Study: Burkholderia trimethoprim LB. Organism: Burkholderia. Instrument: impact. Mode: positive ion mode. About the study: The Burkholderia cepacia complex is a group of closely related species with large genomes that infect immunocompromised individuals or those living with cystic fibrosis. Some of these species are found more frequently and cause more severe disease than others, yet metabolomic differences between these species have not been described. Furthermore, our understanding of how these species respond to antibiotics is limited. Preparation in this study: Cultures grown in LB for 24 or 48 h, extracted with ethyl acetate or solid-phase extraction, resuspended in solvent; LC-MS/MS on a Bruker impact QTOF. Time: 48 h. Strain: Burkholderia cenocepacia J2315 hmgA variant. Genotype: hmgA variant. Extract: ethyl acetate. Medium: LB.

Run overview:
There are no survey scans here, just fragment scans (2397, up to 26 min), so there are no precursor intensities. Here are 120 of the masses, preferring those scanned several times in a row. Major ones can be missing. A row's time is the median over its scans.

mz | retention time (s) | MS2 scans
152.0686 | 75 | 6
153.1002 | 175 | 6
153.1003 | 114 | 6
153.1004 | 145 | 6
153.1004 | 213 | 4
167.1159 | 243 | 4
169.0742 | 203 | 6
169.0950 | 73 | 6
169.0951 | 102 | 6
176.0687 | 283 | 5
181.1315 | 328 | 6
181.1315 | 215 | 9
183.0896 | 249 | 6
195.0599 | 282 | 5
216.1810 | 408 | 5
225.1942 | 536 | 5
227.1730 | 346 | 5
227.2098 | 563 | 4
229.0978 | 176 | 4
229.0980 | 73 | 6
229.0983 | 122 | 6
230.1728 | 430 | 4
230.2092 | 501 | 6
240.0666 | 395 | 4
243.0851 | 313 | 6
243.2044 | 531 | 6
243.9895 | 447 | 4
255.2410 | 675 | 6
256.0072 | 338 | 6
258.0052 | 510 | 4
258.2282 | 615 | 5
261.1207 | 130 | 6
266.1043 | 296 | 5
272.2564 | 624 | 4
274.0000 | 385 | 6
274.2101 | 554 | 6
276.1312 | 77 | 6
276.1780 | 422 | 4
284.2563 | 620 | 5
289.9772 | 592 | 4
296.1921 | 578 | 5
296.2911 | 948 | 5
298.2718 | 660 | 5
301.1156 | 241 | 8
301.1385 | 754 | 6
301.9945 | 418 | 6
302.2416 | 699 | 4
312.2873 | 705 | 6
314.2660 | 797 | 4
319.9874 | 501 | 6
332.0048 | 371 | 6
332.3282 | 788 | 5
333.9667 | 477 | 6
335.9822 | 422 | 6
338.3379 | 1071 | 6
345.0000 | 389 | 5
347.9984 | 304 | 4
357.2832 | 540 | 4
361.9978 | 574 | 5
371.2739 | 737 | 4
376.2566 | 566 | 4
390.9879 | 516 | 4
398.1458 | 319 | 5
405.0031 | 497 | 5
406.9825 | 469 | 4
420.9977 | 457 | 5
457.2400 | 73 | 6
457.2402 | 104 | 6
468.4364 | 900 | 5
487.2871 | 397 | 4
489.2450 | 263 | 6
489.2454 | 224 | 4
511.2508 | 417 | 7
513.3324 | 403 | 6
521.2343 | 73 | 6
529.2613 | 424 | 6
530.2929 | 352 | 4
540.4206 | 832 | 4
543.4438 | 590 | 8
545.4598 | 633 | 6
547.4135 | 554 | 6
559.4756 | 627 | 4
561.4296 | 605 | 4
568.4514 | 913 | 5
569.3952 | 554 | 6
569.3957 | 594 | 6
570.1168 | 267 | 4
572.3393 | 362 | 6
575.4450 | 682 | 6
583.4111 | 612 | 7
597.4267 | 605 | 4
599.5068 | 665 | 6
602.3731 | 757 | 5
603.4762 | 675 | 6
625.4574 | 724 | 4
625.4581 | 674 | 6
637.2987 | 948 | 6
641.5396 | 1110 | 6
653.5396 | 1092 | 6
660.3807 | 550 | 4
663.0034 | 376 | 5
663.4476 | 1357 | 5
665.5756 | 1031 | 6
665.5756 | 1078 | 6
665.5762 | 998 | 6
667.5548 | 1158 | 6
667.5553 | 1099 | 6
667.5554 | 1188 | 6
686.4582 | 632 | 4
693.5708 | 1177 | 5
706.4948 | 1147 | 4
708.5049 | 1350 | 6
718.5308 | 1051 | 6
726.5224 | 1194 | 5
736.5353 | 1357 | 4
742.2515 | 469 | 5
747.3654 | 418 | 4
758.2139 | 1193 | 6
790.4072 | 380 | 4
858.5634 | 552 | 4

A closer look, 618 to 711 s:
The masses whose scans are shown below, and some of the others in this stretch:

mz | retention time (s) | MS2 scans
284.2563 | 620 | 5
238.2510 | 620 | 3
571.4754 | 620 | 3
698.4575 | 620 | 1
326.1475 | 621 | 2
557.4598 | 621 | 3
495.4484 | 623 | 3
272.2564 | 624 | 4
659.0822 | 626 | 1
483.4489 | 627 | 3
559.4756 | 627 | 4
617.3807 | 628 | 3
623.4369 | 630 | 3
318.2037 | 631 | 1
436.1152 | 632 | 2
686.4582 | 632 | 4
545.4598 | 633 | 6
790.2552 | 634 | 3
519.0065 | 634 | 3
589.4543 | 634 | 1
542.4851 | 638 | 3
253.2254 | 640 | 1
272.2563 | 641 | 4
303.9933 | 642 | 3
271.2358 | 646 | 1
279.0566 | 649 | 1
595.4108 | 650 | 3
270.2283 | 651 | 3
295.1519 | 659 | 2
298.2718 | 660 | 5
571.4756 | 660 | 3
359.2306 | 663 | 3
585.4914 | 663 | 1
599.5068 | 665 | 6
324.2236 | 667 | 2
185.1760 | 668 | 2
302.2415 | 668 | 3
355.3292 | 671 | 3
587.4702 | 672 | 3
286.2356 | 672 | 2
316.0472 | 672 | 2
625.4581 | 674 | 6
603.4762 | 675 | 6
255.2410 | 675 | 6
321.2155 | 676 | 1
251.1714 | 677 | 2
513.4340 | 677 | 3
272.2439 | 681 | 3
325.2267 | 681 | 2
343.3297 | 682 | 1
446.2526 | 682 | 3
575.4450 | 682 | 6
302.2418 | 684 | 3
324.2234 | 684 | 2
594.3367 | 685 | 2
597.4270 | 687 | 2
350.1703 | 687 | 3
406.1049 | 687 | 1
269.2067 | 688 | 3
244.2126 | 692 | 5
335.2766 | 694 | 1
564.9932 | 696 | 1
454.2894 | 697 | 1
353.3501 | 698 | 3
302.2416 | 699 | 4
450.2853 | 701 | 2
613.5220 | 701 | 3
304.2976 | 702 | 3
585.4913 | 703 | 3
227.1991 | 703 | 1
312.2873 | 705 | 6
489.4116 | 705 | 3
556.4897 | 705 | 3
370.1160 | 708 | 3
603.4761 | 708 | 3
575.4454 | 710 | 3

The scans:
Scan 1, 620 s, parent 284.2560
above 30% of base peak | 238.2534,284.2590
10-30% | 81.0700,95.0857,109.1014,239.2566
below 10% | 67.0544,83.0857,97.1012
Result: Ion C17H34NO2+, likely [M+H]+ of C17H33NO2; structure open.
Fragment ions:
284.2590 precursor
238.2534 C16H32N+ loss of CH2O2
109.1014 C8H13+
97.1012 C7H13+
95.0857 C7H11+
83.0857 C6H11+
81.0700 C6H9+
67.0544 C5H7+
Chance of each structure for C17H33NO2 [M+H]+:
CCCCCCCCCCCC1CCCC(C(=O)O)N1 (in silico), p=9%
CCCCCCC=CCCCCCCCC(N)C(=O)O (in silico), p=8%
5-dodecylpyrrolidine-2-carboxylic acid, CCCCCCCCCCCCC1CCC(C(=O)O)N1, p=8%
something else, p=75%

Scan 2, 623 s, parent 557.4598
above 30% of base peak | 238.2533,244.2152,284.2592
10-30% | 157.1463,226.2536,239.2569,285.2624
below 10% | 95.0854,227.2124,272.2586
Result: By mass alone: 95.0854 C7H11+.

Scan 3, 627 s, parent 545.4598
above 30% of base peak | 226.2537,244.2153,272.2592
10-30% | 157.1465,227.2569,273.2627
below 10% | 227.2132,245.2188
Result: Ranked ion formulas (unconfirmed): C34H61N2O3+, score 0.09.

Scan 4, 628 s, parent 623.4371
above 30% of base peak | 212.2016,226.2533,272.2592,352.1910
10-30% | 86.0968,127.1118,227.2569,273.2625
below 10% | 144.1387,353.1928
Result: Ranked ion formulas (unconfirmed): C38H59N2O5+, score 0.18. By mass alone: 144.1387 C8H18NO+, 86.0968 C5H12N+.

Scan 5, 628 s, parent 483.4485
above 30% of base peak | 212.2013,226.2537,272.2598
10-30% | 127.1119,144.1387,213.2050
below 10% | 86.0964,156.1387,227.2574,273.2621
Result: Best ion formula, uncertain: C29H59N2O3+. Likely class: Carboxylic acids and derivatives.
Fragment ions:
272.2598 C16H34NO2+
226.2537 C15H32N+
212.2013 C13H26NO+
156.1387 C9H18NO+
144.1387 C8H18NO+
127.1119 C8H15O+
86.0964 C5H12N+

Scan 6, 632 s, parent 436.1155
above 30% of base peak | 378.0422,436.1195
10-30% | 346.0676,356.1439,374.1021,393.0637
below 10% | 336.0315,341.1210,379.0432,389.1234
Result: Ranked ion formulas (unconfirmed): C24H19FNO6+, score 0.20; C15H22N3O12+, score 0.16.

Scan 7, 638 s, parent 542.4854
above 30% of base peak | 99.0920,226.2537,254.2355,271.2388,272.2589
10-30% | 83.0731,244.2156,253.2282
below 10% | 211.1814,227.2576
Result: By mass alone: 99.0920 C5H11N2+.

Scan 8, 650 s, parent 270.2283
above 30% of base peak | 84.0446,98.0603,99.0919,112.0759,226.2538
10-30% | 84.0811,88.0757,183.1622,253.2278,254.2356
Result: By mass alone: 99.0919 C5H11N2+.

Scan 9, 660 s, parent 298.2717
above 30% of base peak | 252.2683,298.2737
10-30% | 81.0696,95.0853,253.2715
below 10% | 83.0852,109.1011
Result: Ion formula C18H36NO2+; adduct and structure open.
Fragment ions:
298.2737 precursor
252.2683 C17H34N+ loss of CH2O2
109.1011 C8H13+
95.0853 C7H11+
83.0852 C6H11+
81.0696 C6H9+

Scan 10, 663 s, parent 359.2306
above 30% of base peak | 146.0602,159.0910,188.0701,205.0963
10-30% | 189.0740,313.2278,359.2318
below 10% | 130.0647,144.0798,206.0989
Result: C21H30N2O3, seen as [M+H]+. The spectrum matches C10:0 N-Acyl Tryptophan, CCCCCCCCCC(=O)NC(Cc1c[nH]c2ccccc12)C(=O)O (MSI level 2).
Fragment ions:
359.2318 precursor
313.2278 C20H29N2O+ loss of CH2O2
205.0963 C11H13N2O2+
188.0701 C11H10NO2+
159.0910 C10H11N2+ tryptophan immonium
146.0602 C9H8NO+
144.0798 C10H10N+
130.0647 C9H8N+ indolylmethyl (quinolinium)

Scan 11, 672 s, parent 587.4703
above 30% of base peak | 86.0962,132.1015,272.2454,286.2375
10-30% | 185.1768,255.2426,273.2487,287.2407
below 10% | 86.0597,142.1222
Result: By mass alone: 86.0962 C5H12N+, 86.0597 C4H8NO+. Possible markers: 86.0962 (leucine or isoleucine immonium).

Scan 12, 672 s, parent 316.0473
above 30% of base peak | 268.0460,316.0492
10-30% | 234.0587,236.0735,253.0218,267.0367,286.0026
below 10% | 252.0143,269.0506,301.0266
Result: Ranked ion formulas (unconfirmed): C12H14NO7S+, score 0.27. Neutral losses: CH4S to 268.0460.

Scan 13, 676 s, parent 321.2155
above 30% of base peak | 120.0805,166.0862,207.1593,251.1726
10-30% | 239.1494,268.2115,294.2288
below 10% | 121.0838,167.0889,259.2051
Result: By mass alone: 120.0805 C8H10N+. Possible markers: 120.0805 (phenylalanine immonium).

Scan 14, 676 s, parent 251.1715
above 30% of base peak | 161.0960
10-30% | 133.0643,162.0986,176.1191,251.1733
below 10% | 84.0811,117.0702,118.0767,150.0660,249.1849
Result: By mass alone: 84.0811 C5H10N+.

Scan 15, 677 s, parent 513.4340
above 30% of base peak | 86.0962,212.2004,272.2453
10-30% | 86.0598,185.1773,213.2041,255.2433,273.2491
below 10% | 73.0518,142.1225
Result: Best ion formula, uncertain: C28H57N4O4+.
Fragment ions:
255.2433 C15H31N2O+
212.2004 C13H26NO+
142.1225 C8H16NO+
86.0962 C5H12N+
86.0598 C4H8NO+

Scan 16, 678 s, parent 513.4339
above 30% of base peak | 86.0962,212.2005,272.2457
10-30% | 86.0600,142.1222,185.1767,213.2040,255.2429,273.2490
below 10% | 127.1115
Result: Best ion formula, uncertain: C28H57N4O4+.
Fragment ions:
255.2429 C15H31N2O+
212.2005 C13H26NO+
185.1767 C9H21N4+
142.1222 C8H16NO+
127.1115 C8H15O+
86.0962 C5H12N+
86.0600 C4H8NO+

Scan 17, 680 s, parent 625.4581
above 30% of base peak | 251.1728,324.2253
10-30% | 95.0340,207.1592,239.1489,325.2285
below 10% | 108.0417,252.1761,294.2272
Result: Best ion formula, uncertain: C30H62N6NaO6+.
Fragment ions:
251.1728 C12H24N2NaO2+
108.0417 C4H7NNaO+
95.0340 C2H7O4+

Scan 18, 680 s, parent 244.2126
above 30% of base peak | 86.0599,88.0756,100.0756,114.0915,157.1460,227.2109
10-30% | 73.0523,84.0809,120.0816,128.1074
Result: No annotation.

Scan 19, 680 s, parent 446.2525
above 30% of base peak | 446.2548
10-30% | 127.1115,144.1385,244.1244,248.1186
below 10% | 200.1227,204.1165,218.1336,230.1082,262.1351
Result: By mass alone: 144.1385 C8H18NO+.

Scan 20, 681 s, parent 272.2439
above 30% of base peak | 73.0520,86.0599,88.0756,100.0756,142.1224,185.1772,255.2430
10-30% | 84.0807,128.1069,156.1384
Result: Unknown.

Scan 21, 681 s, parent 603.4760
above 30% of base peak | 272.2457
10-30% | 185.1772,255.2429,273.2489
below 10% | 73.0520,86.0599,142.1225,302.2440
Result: Best ion formula, uncertain: C30H63N6O6+.
Fragment ions:
302.2440 C15H32N3O3+
255.2429 C15H31N2O+
142.1225 C8H16NO+
86.0599 C4H8NO+
Chance of each structure for C15H31N3O3 [2M+H]+:
CCCCCCCCCC(=O)NCC(C(C)C)[N+]([O-])=NO (in silico), p=21%
something else, p=79%

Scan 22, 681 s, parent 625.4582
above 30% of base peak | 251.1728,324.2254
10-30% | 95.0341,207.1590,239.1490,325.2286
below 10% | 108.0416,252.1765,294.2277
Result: Best ion formula, uncertain: C30H62N6NaO6+.
Fragment ions:
251.1728 C12H24N2NaO2+
108.0416 C4H7NNaO+

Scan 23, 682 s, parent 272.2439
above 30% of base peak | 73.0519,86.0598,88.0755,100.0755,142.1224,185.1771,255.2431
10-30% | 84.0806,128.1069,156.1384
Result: Unassigned.

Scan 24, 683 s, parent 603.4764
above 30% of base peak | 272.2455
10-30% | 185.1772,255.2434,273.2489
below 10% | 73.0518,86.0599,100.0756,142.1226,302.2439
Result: Best ion formula, uncertain: C30H63N6O6+.
Fragment ions:
302.2439 C15H32N3O3+
255.2434 C15H31N2O+
142.1226 C8H16NO+
100.0756 C5H10NO+
86.0599 C4H8NO+
Chance of each structure for C15H31N3O3 [2M+H]+:
CCCCCCCCCC(=O)NCC(C(C)C)[N+]([O-])=NO (in silico), p=21%
something else, p=79%

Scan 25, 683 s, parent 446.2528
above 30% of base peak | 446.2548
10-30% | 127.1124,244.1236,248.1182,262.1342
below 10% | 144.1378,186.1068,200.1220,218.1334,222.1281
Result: By mass alone: 127.1124 C8H15O+.

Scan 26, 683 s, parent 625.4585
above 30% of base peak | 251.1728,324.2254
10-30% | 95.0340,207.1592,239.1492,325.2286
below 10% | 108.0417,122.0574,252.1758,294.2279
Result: Best ion formula, uncertain: C30H62N6NaO6+.
Fragment ions:
251.1728 C12H24N2NaO2+
122.0574 C5H9NNaO+
108.0417 C4H7NNaO+
95.0340 C2H7O4+

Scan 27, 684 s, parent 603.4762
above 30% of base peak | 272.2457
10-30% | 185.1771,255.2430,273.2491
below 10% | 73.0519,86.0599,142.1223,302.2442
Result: Best ion formula, uncertain: C30H63N6O6+.
Fragment ions:
302.2442 C15H32N3O3+
255.2430 C15H31N2O+
142.1223 C8H16NO+
86.0599 C4H8NO+
Chance of each structure for C15H31N3O3 [2M+H]+:
CCCCCCCCCC(=O)NCC(C(C)C)[N+]([O-])=NO (in silico), p=21%
something else, p=79%

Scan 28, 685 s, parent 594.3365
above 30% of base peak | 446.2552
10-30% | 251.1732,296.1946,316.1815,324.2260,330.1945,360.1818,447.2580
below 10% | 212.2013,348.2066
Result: Ranked ion formulas (unconfirmed): C33H49NNaO7+, score 0.08.

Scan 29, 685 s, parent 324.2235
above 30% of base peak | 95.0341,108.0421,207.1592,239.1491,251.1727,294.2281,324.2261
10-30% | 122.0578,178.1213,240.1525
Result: Ion C15H31N3NaO3+, likely [M+Na]+ of C15H31N3O3; structure open. This ion alone may not settle the call.
Fragment ions:
324.2261 precursor
251.1727 C12H24N2NaO2+ loss of C3H7NO
122.0578 C5H9NNaO+
108.0421 C4H7NNaO+

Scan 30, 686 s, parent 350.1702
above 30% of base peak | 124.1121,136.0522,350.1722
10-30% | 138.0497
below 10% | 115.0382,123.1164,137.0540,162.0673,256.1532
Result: By mass alone: 124.1121 C8H14N+, 123.1164 C9H15+, 115.0382 C5H7O3+.

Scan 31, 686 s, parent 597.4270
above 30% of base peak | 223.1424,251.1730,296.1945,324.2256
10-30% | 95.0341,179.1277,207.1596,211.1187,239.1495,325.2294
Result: By mass alone: 95.0341 C3H3N4+.

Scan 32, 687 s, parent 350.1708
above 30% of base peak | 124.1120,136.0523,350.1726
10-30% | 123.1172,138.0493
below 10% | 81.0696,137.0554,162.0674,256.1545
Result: Ranked ion formulas (unconfirmed): C14H28N3O5S+, score 0.10. By mass alone: 124.1120 C8H14N+, 123.1172 C9H15+.

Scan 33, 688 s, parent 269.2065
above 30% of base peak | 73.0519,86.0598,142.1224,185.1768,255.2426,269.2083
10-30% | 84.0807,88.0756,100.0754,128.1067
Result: By mass alone: 84.0807 C5H10N+. Possible markers: 84.0807 (lysine or pipecolate immonium).

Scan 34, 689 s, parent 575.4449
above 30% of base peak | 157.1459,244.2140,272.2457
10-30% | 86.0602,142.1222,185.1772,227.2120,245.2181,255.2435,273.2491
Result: By mass alone: 86.0602 C4H8NO+.

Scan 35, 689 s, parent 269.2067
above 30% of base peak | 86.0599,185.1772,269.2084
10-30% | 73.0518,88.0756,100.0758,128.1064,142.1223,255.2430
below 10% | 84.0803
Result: Unassigned.

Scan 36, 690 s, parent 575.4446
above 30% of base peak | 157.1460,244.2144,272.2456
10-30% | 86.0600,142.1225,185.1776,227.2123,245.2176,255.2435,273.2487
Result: By mass alone: 86.0600 C4H8NO+.

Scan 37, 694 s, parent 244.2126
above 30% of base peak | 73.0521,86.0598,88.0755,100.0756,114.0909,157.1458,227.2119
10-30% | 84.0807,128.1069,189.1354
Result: Unknown.

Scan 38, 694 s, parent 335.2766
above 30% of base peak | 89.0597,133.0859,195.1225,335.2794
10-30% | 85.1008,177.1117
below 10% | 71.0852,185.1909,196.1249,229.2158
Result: [M+H]+ of C18H38O5; a weak lead is 2-[2-[2-(2-decoxyethoxy)ethoxy]ethoxy]ethanol, CCCCCCCCCCOCCOCCOCCOCCO or something close to it. Likely class: Organooxygen compounds.
Fragment ions:
335.2794 precursor
229.2158 C14H29O2+
195.1225 C8H19O5+
185.1909 C12H25O+
85.1008 C6H13+
71.0852 C5H11+

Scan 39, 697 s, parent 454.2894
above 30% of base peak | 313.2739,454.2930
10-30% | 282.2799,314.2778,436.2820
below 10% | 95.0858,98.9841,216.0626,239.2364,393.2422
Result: lysophosphatidylethanolamine; LPE 16:0; C21H44NO7P; [M+H]+.
Fragment ions:
454.2930 precursor
436.2820 C21H43NO6P+ loss of H2O
313.2739 C19H37O3+
282.2799 C18H36NO+
239.2364 C16H31O+
216.0626 C5H15NO6P+
98.9841 H4O4P+
95.0858 C7H11+

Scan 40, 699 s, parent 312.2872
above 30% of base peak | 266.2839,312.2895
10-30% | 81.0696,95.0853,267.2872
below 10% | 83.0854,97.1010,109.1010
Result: Ion formula C19H38NO2+; adduct and structure open. Likely class: Carboxylic acids and derivatives.
Fragment ions:
312.2895 precursor
266.2839 C18H36N+ loss of CH2O2
109.1010 C8H13+
97.1010 C7H13+
95.0853 C7H11+
83.0854 C6H11+
81.0696 C6H9+

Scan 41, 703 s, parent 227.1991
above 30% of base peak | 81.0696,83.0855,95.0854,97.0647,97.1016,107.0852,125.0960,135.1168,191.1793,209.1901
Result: Neutral losses: H2O to 209.1901, 2 H2O to 191.1793. By mass alone: 97.1016 C7H13+, 95.0854 C7H11+, 83.0855 C6H11+, 81.0696 C6H9+.

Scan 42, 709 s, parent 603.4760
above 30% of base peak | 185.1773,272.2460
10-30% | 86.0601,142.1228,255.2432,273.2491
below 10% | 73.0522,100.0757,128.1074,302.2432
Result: Best ion formula, uncertain: C30H63N6O6+.
Fragment ions:
302.2432 C15H32N3O3+
255.2432 C15H31N2O+
142.1228 C8H16NO+
128.1074 C7H14NO+
100.0757 C5H10NO+
86.0601 C4H8NO+
Chance of each structure for C15H31N3O3 [2M+H]+:
CCCCCCCCCC(=O)NCC(C(C)C)[N+]([O-])=NO (in silico), p=21%
something else, p=79%

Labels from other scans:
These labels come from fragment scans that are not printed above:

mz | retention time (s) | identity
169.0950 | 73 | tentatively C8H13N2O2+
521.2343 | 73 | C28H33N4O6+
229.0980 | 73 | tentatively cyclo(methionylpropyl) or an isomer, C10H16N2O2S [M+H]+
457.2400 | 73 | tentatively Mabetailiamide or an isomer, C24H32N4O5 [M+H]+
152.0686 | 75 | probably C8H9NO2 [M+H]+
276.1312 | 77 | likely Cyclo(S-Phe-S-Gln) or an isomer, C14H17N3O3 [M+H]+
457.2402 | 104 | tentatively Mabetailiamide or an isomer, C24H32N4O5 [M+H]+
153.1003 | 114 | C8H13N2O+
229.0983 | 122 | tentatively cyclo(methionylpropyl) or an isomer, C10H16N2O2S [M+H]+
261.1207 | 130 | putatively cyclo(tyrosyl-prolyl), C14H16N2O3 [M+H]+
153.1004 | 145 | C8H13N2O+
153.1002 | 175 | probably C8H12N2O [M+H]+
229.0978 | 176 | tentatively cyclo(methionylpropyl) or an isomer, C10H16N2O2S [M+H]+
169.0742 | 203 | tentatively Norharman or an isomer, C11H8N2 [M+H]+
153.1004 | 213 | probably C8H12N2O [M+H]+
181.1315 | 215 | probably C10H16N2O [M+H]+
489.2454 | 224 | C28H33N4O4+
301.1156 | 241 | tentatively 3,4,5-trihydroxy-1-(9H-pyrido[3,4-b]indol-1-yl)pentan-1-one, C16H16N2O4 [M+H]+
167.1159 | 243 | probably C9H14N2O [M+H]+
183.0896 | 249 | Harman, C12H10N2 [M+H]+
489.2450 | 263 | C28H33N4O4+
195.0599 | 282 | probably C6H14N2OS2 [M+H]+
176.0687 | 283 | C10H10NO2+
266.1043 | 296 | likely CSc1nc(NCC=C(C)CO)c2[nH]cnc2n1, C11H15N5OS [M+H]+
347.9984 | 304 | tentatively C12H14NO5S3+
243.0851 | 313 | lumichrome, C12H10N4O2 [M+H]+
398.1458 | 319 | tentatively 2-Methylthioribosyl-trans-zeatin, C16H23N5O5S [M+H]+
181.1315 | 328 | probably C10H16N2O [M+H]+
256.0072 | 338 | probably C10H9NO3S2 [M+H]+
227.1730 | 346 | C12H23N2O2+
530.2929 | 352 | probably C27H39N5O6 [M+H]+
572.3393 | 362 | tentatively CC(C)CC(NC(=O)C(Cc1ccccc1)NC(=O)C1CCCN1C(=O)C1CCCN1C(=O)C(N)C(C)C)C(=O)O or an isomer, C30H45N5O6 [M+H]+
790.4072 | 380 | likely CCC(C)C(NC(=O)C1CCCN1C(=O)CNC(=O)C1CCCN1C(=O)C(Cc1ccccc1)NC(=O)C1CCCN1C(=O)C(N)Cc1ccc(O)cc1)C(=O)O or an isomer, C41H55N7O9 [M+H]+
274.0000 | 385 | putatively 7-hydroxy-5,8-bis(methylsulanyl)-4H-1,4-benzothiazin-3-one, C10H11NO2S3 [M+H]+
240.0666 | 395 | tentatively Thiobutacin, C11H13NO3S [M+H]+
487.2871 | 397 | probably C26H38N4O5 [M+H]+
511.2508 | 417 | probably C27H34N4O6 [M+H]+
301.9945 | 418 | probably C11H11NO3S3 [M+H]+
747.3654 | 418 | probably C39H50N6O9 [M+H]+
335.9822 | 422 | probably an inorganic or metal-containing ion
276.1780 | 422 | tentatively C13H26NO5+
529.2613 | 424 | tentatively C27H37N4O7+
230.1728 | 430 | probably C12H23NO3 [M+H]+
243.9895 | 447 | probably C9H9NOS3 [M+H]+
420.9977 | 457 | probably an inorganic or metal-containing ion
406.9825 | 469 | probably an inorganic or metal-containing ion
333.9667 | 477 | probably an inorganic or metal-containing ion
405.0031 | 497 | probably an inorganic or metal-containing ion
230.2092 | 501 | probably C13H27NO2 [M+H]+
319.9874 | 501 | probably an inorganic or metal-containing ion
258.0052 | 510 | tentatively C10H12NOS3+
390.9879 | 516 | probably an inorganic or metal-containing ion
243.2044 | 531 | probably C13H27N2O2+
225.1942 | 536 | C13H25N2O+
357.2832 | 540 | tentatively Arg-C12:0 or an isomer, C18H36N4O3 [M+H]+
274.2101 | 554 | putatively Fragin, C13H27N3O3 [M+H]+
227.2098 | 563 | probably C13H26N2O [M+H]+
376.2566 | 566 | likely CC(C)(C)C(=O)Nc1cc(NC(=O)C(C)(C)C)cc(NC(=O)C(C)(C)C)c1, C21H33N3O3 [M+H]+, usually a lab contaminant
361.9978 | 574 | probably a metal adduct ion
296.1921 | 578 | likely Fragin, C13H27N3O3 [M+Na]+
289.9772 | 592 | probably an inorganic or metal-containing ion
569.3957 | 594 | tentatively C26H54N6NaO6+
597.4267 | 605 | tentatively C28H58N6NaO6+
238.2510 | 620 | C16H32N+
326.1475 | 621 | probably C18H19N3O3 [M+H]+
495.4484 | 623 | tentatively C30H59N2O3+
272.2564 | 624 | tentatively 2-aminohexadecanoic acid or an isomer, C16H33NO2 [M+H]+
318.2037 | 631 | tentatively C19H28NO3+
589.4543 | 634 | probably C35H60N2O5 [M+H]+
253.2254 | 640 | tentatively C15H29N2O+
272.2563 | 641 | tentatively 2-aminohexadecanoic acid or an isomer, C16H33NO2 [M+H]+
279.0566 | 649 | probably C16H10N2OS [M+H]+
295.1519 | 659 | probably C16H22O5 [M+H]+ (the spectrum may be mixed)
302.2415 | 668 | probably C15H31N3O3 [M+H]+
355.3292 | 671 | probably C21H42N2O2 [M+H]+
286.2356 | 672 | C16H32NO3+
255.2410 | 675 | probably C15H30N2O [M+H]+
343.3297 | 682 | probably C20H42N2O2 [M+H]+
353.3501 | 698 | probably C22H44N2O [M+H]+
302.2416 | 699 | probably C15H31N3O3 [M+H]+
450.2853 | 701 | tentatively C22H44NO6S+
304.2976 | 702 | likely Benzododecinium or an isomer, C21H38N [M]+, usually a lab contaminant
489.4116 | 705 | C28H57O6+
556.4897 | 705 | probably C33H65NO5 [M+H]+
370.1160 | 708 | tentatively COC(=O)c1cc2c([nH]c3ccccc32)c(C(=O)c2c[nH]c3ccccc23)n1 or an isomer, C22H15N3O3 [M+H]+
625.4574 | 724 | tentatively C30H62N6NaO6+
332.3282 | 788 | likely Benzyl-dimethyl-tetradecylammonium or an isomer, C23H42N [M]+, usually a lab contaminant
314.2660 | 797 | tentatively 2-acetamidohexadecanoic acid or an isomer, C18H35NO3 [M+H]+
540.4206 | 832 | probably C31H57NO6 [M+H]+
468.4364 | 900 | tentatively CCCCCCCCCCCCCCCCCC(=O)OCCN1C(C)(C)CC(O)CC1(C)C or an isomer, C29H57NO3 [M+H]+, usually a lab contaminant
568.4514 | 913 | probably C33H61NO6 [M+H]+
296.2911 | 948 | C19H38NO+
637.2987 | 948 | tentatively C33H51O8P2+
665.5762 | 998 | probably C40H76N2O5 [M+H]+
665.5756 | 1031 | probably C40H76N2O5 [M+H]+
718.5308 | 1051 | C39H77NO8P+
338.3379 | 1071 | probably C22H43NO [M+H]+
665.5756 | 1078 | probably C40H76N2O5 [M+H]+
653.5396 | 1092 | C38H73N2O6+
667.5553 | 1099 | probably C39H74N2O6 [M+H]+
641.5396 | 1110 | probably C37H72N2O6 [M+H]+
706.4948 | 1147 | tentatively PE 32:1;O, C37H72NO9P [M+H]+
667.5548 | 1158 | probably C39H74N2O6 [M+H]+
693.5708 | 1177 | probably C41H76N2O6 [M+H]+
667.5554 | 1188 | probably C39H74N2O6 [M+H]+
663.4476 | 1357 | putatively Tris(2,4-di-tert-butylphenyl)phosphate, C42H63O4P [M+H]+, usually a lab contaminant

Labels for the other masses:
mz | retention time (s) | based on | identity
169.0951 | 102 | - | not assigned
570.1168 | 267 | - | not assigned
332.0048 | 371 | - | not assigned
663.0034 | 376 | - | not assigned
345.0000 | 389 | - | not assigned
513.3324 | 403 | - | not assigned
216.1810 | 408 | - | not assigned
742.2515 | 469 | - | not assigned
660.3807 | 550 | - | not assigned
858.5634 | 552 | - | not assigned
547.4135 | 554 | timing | probably [2M+H]+ of the molecule that gives 274.2101 (putatively Fragin)
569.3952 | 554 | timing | probably [2M+Na]+ of the molecule that gives 274.2101 (putatively Fragin)
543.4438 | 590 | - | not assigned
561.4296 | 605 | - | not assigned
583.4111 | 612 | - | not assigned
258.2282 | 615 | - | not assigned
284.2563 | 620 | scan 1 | probably C17H33NO2 [M+H]+
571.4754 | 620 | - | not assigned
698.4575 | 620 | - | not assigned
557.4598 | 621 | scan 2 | not assigned
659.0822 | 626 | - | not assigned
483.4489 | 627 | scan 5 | tentatively C29H59N2O3+
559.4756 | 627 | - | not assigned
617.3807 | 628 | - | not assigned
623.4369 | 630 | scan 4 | not assigned
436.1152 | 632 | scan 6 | not assigned
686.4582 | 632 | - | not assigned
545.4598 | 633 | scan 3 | not assigned
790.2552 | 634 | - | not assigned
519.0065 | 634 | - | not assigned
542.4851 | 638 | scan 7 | not assigned
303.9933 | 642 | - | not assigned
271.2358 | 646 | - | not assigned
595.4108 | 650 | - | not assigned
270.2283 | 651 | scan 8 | not assigned
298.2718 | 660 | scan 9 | C18H36NO2+
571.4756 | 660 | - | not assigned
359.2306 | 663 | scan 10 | putatively C10:0 N-Acyl Tryptophan, C21H30N2O3 [M+H]+
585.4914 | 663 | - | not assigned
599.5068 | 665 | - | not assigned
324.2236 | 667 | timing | probably [M+Na]+ of the molecule that gives 302.2415 (C15H31N3O3)
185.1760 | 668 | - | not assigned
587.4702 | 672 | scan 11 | not assigned
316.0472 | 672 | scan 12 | not assigned
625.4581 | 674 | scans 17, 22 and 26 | tentatively C30H62N6NaO6+
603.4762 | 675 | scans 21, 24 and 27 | tentatively C30H63N6O6+
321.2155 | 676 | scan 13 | not assigned
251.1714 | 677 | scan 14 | not assigned
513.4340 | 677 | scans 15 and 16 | tentatively C28H57N4O4+
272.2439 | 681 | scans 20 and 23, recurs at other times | not assigned (perhaps background, or a peak's tail)
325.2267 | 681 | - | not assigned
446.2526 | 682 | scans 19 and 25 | not assigned
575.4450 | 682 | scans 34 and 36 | not assigned
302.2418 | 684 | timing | probably [M+H]+ of the molecule that gives 324.2234 (C15H31N3O3)
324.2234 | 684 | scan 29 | probably C15H31N3O3 [M+Na]+
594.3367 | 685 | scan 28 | not assigned
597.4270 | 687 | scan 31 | not assigned
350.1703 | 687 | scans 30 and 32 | not assigned
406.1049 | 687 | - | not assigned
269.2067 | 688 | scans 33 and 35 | not assigned
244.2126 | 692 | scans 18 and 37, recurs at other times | not assigned (perhaps background, or a peak's tail)
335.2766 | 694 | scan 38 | tentatively 2-[2-[2-(2-decoxyethoxy)ethoxy]ethoxy]ethanol or an isomer, C18H38O5 [M+H]+, usually a lab contaminant
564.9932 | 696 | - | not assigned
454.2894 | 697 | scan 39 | LPE 16:0, C21H44NO7P [M+H]+
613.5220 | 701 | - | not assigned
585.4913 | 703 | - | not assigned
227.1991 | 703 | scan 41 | not assigned
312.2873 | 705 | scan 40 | C19H38NO2+
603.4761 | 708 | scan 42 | tentatively C30H63N6O6+
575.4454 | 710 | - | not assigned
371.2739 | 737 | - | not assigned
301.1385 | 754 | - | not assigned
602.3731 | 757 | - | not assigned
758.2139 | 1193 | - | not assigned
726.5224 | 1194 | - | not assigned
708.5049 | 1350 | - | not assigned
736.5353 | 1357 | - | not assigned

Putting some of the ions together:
- At 554 s, 3 masses probably come from one molecule, putatively Fragin (C13H27N3O3): 274.2101 [M+H]+, 547.4135 [2M+H]+ and 569.3952 [2M+Na]+.
- At 668 s, 2 masses probably come from one molecule, C15H31N3O3: 302.2415 [M+H]+ and 324.2236 [M+Na]+.
- At 684 s, 2 masses probably come from one molecule, C15H31N3O3: 324.2234 [M+Na]+ and 302.2418 [M+H]+.